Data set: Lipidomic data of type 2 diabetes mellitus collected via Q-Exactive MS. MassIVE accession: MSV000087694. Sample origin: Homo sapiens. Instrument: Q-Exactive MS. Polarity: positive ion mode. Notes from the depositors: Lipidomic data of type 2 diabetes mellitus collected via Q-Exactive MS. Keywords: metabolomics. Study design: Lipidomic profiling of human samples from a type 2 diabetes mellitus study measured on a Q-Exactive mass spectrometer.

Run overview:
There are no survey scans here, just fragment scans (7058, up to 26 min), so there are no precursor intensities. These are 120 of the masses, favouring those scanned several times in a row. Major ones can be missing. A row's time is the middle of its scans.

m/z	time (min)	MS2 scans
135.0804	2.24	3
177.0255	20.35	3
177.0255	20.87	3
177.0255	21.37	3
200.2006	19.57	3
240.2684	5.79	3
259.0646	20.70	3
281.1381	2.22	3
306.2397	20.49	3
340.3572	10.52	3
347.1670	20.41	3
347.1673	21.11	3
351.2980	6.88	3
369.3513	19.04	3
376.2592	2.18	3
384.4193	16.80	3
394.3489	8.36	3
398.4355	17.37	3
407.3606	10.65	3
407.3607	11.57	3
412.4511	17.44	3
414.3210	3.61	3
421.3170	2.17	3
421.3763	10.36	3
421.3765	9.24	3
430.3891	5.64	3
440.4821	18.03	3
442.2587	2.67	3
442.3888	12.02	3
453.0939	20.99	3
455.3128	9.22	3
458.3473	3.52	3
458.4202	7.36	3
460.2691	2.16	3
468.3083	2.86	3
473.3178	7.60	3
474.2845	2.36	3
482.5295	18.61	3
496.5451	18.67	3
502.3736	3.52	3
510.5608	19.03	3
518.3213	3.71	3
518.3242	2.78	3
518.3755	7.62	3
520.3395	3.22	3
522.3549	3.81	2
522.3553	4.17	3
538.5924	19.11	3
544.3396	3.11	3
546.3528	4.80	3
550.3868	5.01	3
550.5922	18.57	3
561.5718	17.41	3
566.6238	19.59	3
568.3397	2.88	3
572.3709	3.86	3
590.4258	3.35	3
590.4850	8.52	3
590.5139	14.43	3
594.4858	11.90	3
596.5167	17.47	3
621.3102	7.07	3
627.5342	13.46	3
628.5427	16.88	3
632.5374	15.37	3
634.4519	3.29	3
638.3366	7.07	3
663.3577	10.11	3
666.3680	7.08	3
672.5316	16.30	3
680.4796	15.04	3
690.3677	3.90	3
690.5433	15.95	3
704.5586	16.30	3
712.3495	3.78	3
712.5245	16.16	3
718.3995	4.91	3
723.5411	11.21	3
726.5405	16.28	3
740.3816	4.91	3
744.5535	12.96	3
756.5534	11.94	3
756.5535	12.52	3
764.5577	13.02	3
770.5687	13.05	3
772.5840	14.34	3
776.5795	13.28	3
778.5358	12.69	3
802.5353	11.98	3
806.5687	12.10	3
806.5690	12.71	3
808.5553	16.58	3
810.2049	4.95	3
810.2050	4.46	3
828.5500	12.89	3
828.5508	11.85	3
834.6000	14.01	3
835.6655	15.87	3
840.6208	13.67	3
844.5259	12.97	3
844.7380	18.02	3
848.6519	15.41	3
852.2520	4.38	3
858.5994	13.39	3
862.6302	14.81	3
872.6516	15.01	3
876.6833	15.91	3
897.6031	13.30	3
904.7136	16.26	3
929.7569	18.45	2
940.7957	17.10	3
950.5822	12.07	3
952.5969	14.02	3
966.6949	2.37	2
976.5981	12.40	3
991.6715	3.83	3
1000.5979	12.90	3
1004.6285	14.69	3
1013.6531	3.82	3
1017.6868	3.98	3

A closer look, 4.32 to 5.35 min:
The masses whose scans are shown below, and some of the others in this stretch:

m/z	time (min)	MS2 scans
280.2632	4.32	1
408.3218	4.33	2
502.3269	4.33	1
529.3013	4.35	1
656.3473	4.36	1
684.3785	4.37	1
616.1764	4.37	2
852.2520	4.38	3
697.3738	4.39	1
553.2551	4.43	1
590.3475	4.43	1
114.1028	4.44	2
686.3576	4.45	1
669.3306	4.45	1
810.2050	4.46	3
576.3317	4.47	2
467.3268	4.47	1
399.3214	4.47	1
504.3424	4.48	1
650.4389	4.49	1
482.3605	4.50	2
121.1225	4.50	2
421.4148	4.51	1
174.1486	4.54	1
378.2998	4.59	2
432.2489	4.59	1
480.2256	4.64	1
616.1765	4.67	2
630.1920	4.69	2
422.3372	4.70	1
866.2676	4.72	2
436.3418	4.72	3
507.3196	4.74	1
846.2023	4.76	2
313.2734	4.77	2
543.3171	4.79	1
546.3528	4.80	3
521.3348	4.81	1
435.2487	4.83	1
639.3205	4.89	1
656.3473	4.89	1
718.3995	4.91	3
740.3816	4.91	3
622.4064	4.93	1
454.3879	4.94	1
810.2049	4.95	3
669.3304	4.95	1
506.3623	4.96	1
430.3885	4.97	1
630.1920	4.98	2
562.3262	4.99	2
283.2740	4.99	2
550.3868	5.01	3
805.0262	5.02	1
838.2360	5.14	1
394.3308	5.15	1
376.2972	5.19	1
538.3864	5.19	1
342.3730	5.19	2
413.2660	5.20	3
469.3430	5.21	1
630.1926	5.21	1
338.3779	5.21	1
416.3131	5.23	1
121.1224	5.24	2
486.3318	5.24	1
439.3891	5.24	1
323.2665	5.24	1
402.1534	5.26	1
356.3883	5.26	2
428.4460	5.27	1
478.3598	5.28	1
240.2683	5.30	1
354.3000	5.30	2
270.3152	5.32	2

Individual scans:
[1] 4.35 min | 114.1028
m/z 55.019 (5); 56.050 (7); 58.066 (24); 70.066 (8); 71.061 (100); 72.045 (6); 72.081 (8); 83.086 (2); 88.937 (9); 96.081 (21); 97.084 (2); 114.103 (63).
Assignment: Ion C5H12N3+, likely [M+H]+ of C5H11N3; structure open.
Peaks:
56.050: C3H6N+ (loss of C2H6N2)
58.066: C3H8N+ (loss of C2H4N2)
70.066: C4H8N+ (loss of CH4N2)
71.061: C3H7N2+ (loss of C2H5N)
72.081: C4H10N+ (loss of CH2N2)
114.103: C5H12N3+ precursor

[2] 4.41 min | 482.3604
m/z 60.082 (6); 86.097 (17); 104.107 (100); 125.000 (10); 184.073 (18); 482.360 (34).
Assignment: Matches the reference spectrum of LPC O-16:0: C24H52NO6P, ion [M+H]+. (ether lysophosphatidylcholine).
Peaks:
60.082: C3H10N+
86.097: C5H12N+
104.107: C5H14NO+
125.000: C2H6O4P+
184.073: C5H15NO4P+
482.360: C24H53NO6P+ precursor

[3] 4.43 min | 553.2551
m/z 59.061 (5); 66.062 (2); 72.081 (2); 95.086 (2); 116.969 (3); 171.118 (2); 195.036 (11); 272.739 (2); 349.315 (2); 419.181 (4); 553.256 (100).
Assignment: Low-mass fragments fit 171.118 C13H15+, 95.086 C7H11+, 72.081 C4H10N+.

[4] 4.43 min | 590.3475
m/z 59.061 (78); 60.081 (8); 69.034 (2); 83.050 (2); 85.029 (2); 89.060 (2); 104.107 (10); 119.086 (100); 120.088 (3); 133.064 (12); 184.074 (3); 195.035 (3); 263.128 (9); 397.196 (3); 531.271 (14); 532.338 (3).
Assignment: Low-mass fragments fit 119.086 C9H11+, 104.107 C5H14NO+, 60.081 C3H10N+.

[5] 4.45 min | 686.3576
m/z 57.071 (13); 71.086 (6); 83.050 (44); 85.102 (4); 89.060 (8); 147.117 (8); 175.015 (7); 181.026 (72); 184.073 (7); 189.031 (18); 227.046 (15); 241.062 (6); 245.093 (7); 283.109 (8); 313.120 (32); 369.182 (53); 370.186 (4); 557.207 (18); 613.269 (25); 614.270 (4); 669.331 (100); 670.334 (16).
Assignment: Ion C34H58NO9P2+, likely [M+NH4]+ of C34H54O9P2; structure open.

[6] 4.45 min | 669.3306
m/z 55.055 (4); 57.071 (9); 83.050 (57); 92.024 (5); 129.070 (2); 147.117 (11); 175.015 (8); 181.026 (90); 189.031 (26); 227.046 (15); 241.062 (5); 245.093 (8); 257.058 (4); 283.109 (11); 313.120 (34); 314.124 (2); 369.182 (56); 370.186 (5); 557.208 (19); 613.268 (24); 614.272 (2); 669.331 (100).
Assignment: Appears at about the same time as scan 5, and together they fit one molecule, C34H54O9P2, as [M+NH4]+ there and [M+H]+ here. That would make the ion C34H55O9P2+.
Peaks:
55.055: C4H7+
57.071: C4H9+
83.050: C5H7O+
147.117: C11H15+
175.015: C6H8O4P+
181.026: C5H10O5P+
189.031: C7H10O4P+
227.046: C10H12O4P+
241.062: C11H14O4P+
257.058: C11H14O5P+
557.208: C26H39O9P2+
669.331: C34H55O9P2+ precursor
Chance of each structure for C34H54O9P2 [M+H]+:
0.19 COP(=O)(OCC1(CO)COP(=O)(Oc2ccc(C(C)(C)C)cc2C(C)(C)C)OC1)Oc1ccc(C(C)(C)C)cc1C(C)(C)C (in silico)
0.81 not listed

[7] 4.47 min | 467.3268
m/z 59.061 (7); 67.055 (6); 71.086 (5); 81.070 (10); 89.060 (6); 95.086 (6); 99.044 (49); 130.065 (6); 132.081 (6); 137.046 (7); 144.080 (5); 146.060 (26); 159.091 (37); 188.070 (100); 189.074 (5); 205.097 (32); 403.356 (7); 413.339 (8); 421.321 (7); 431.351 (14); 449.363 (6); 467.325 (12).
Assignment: A weak lead: FA 18:2 amide of tryptophan, C29H42N2O3, [M+H]+.
Peaks:
59.061: C2H7N2+
67.055: C5H7+
71.086: C5H11+
81.070: C6H9+
95.086: C7H11+
99.044: C5H7O2+
130.065: C9H8N+
132.081: C9H10N+
146.060: C9H8NO+
159.091: C10H11N2+
188.070: C11H10NO2+
205.097: C11H13N2O2+
421.321: C28H41N2O+ (loss of CH2O2)
467.325: C29H43N2O3+ precursor

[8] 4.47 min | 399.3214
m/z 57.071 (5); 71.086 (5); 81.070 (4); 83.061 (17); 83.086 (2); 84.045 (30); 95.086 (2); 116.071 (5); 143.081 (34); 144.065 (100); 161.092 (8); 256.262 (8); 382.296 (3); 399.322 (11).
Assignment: [M+H]+ of C22H42N2O4; probably methyl (2S)-5-amino-2-(hexadecanoylamino)-5-oxopentanoate, CCCCCCCCCCCCCCCC(=O)NC(CCC(N)=O)C(=O)OC or a near isomer. Class: Carboxylic acids and derivatives.
Peaks:
57.071: C4H9+
71.086: C5H11+
83.061: C4H7N2+
84.045: C4H6NO+
116.071: C5H10NO2+
143.081: C6H11N2O2+
144.065: C6H10NO3+
161.092: C6H13N2O3+
399.322: C22H43N2O4+ precursor

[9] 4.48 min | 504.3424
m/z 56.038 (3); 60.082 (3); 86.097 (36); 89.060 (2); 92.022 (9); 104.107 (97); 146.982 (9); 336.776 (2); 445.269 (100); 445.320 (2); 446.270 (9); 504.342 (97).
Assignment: Elutes with scan 2, and the two masses fit one molecule, C24H52NO6P, as [M+H]+ there and [M+Na]+ here. A weak lead: LPC O-16:0, C24H52NO6P, [M+Na]+.
Peaks:
86.097: C5H12N+
104.107: C5H14NO+
146.982: C2H5NaO4P+
445.269: C21H43NaO6P+ (loss of C3H9N)
504.342: C24H52NNaO6P+ precursor

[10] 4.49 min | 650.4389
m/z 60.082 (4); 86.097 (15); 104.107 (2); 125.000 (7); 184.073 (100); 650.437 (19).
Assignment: Probably PC 25:1;O, C33H65NO9P, as [M]+.
Peaks:
86.097: C5H12N+
125.000: C2H6O4P+
184.073: C5H15NO4P+
650.437: C33H65NO9P+ precursor

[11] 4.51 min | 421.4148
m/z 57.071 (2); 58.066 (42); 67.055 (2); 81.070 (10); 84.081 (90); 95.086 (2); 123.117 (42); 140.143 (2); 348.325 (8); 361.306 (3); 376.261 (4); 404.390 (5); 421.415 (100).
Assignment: Ion C27H53N2O+, likely [M+H]+ of C27H52N2O; structure open.
Peaks:
58.066: C3H8N+
81.070: C6H9+
84.081: C5H10N+
123.117: C9H15+
404.390: C27H50NO+ (loss of NH3)
421.415: C27H53N2O+ precursor
Chance of each structure for C27H52N2O [M+H]+:
0.21 CCCCCCCCC=CCCCCCCCC(=O)NC1CC(C)(C)NC(C)(C)C1 (in silico)
0.79 not listed

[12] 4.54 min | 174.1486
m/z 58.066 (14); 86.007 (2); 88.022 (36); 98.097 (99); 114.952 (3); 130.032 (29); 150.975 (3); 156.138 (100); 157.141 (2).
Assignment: Composition C9H20NO2+; not identified further.
Peaks:
58.066: C3H8N+
98.097: C6H12N+ (loss of C3H8O2)
156.138: C9H18NO+ (loss of H2O)

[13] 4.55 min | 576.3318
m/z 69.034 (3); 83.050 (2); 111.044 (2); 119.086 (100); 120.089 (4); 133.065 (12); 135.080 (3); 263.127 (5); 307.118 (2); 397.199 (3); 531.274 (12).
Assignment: Low-mass fragments fit 133.065 C9H9O+, 119.086 C9H11+.

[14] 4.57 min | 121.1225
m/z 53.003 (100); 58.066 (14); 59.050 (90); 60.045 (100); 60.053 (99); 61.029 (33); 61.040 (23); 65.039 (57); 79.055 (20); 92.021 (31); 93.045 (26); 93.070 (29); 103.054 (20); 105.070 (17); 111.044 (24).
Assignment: No confident match or formula.

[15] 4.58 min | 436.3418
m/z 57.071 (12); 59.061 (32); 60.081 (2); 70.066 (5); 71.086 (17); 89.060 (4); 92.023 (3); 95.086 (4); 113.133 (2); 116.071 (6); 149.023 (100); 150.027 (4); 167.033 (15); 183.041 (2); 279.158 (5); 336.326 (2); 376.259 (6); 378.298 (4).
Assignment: Ion C26H46NO4+, likely [M+NH4]+ of C26H42O4; structure open. Class: Benzene and substituted derivatives.
Peaks:
57.071: C4H9+
71.086: C5H11+
95.086: C7H11+
149.023: C8H5O3+
167.033: C8H7O4+

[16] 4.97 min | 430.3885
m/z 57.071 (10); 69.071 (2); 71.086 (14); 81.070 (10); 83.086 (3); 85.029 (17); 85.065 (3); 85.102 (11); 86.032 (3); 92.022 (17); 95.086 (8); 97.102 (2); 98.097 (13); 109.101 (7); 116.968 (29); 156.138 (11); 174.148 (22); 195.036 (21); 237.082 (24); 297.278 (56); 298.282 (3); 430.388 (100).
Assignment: Ion C25H52NO4+, likely [M+H]+ of C25H51NO4; structure open.

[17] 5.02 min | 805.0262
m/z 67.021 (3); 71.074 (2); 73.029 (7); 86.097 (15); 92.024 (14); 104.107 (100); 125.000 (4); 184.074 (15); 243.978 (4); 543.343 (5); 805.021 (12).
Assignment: Low-mass fragments fit 104.107 C5H14NO+, 92.024 C4H2N3+, 86.097 C5H12N+, 73.029 C3H5O2+. Often a marker: 104.107 (choline); isomers are possible.

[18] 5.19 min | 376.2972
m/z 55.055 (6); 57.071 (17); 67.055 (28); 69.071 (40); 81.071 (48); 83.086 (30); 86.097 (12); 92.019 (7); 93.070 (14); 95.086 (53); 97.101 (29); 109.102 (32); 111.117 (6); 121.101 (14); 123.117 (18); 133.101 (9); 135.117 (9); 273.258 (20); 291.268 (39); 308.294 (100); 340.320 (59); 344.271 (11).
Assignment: Best ion formula, uncertain: C22H43KNO+. This ion alone may not settle the call.
Peaks:
55.055: C4H7+
57.071: C4H9+
67.055: C5H7+
69.071: C5H9+
81.071: C6H9+
83.086: C6H11+
86.097: C5H12N+
93.070: C7H9+
95.086: C7H11+
97.101: C7H13+
109.102: C8H13+
111.117: C8H15+
121.101: C9H13+
123.117: C9H15+
133.101: C10H13+
135.117: C10H15+
273.258: C20H33+
291.268: C20H35O+

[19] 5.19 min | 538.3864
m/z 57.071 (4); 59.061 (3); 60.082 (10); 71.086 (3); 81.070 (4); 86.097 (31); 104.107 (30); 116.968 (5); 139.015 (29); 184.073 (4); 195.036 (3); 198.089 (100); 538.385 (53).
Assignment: Ion C27H57NO7P+, likely [M+H]+ of C27H56NO7P; structure open. Class: Glycerophospholipids.
Peaks:
60.082: C3H10N+
86.097: C5H12N+
104.107: C5H14NO+
139.015: C3H8O4P+
198.089: C6H17NO4P+
538.385: C27H57NO7P+ precursor
Chance of each structure:
0.12 CCCCCCCCCCCCCCCCOCC(COP(=O)(OC)OCC[N+](C)(C)C)OC(C)=O as [M]+
0.05 CCCCCCCCCCCCCCCCCC(=O)OCC(O)COP(=O)([O-])OCCC[N+](C)(C)C as [M+H]+
0.03 CCCCCCCCCCCCCCCCCC(=O)OCC(COP(=O)(O)OCC[N+](C)(C)C)OC as [M+H]+
0.80 not listed

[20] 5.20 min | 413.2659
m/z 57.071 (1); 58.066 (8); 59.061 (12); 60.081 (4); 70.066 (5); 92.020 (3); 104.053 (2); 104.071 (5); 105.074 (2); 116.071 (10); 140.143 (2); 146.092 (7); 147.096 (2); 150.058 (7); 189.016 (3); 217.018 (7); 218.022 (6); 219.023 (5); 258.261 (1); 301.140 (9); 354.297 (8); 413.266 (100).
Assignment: Low-mass fragments fit 146.092 C5H12N3O2+, 140.143 C9H18N+, 116.071 C5H10NO2+, 104.071 C4H10NO2+, 70.066 C4H8N+, 60.081 C3H10N+. Often a marker: 70.066 (proline immonium); isomers are possible.

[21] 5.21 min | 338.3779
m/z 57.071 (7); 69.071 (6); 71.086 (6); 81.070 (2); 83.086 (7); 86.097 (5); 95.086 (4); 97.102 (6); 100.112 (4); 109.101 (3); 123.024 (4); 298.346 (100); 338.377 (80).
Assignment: Composition C23H48N+; not identified further.

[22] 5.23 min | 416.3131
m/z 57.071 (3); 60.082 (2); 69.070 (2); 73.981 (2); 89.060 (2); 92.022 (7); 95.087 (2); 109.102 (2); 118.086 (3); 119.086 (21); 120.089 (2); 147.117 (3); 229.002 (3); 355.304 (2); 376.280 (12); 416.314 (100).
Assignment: A weak lead: FA 18:2 amide of leucine, C24H43NO3, [M+Na]+. This ion alone may not settle the call.
Peaks:
57.071: C4H9+
60.082: C3H10N+
69.070: C5H9+
95.087: C7H11+
109.102: C8H13+
118.086: C5H12NO2+
119.086: C9H11+
147.117: C11H15+
416.314: C24H43NNaO3+ precursor

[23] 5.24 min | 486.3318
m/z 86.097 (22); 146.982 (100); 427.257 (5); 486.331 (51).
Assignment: Ion C24H50NNaO5P+, likely [M+Na]+ of C24H50NO5P; structure open.
Peaks:
86.097: C5H12N+
146.982: C2H5NaO4P+
486.331: C24H50NNaO5P+ precursor

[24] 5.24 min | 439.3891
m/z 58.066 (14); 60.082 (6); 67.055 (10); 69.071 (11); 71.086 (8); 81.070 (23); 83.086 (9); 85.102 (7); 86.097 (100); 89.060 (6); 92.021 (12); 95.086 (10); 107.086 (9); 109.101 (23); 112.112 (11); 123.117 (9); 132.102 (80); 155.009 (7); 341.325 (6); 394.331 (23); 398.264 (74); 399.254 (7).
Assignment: Probably FA 20:2 amide of leucine, C26H47NO3, as [M+NH4]+.
Peaks:
58.066: C3H8N+
60.082: C3H10N+
67.055: C5H7+
69.071: C5H9+
71.086: C5H11+
81.070: C6H9+
83.086: C6H11+
85.102: C6H13+
86.097: C5H12N+
95.086: C7H11+
107.086: C8H11+
109.101: C8H13+
112.112: C7H14N+
123.117: C9H15+
132.102: C6H14NO2+

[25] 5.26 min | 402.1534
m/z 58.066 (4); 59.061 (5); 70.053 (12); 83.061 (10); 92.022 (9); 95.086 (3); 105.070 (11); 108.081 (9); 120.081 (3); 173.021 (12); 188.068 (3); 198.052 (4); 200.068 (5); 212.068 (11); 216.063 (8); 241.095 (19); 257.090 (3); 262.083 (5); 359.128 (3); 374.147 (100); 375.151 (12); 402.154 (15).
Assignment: Low-mass fragments fit 108.081 C7H10N+, 105.070 C8H9+, 83.061 C4H7N2+.

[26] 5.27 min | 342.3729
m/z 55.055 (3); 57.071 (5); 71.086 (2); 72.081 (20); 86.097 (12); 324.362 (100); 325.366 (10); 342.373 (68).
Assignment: Ion C22H48NO+, likely [M+H]+ of C22H47NO; structure open.

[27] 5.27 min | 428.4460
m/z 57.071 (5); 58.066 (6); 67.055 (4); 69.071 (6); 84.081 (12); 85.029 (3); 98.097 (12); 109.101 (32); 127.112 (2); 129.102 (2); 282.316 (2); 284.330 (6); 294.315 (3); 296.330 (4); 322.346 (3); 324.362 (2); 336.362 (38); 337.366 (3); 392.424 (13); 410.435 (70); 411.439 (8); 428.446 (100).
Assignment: Ion C27H58NO2+, likely [M+H]+ of C27H57NO2; structure open.

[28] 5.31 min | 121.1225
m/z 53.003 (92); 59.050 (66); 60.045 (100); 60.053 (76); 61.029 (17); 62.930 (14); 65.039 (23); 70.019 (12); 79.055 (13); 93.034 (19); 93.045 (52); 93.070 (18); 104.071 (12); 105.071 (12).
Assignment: Not annotated.

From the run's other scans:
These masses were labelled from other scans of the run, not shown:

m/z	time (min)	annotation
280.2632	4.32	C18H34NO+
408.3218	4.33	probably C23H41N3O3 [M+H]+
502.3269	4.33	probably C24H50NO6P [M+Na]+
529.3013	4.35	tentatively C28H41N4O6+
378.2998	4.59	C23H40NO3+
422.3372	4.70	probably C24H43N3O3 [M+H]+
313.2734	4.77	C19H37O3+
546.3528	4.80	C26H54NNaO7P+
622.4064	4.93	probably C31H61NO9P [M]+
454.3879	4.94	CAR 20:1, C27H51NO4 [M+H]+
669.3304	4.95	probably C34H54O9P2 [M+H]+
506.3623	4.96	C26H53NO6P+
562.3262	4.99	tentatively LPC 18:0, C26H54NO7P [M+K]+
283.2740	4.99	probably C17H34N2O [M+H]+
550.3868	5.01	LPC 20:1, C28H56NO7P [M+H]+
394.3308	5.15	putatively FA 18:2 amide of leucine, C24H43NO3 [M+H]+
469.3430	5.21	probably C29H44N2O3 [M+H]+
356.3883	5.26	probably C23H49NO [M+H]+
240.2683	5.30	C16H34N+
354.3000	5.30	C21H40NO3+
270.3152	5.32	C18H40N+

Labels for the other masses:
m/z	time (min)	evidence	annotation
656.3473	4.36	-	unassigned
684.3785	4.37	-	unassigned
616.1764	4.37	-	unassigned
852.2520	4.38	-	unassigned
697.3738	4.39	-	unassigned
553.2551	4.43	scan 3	unassigned
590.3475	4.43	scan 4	unassigned
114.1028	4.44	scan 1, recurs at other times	probably C5H11N3 [M+H]+ (perhaps background, or a peak's tail)
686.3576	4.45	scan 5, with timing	probably [M+NH4]+ of the molecule that gives 669.3306 (C34H54O9P2)
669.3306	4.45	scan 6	probably C34H54O9P2 [M+H]+
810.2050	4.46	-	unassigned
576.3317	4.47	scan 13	unassigned
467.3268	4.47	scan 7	tentatively FA 18:2 amide of tryptophan, C29H42N2O3 [M+H]+
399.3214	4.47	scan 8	likely methyl (2S)-5-amino-2-(hexadecanoylamino)-5-oxopentanoate or an isomer, C22H42N2O4 [M+H]+
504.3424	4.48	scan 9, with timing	probably [M+Na]+ of the molecule that gives 482.3605 (putatively LPC O-16:0)
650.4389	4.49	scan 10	likely PC 25:1;O, C33H65NO9P [M]+
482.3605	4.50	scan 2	putatively LPC O-16:0, C24H52NO6P [M+H]+
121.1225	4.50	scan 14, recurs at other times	unassigned (perhaps background, or a peak's tail)
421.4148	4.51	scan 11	probably C27H52N2O [M+H]+
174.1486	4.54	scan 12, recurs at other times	C9H20NO2+ (perhaps background, or a peak's tail)
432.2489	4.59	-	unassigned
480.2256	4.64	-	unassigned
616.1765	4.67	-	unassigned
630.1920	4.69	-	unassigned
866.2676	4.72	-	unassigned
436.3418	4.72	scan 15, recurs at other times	probably C26H42O4 [M+NH4]+ (perhaps background, or a peak's tail)
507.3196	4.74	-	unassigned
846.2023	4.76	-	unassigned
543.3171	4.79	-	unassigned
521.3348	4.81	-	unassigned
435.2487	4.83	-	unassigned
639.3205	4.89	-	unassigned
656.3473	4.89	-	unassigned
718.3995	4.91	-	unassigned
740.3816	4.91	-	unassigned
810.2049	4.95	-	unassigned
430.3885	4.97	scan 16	probably C25H51NO4 [M+H]+
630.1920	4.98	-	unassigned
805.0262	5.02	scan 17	unassigned
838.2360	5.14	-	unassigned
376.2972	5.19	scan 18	tentatively C22H43KNO+
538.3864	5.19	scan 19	probably C27H56NO7P [M+H]+
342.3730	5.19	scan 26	probably C22H47NO [M+H]+
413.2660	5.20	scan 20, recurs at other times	unassigned (perhaps background, or a peak's tail)
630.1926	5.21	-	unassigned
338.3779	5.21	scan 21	probably C23H48N+
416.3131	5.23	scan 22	tentatively FA 18:2 amide of leucine, C24H43NO3 [M+Na]+
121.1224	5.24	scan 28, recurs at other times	unassigned (perhaps background, or a peak's tail)
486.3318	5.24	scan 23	probably C24H50NO5P [M+Na]+
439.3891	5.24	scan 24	likely FA 20:2 amide of leucine, C26H47NO3 [M+NH4]+
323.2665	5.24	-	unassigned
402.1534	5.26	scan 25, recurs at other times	unassigned (perhaps background, or a peak's tail)
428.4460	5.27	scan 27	probably C27H57NO2 [M+H]+
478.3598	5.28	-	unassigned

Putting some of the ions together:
- At 4.45 min, 2 masses probably come from one molecule, C34H54O9P2: 669.3306 [M+H]+ and 686.3576 [M+NH4]+.
- At 4.50 min, 2 masses probably come from one molecule, putatively LPC O-16:0 (C24H52NO6P): 482.3605 [M+H]+ and 504.3424 [M+Na]+.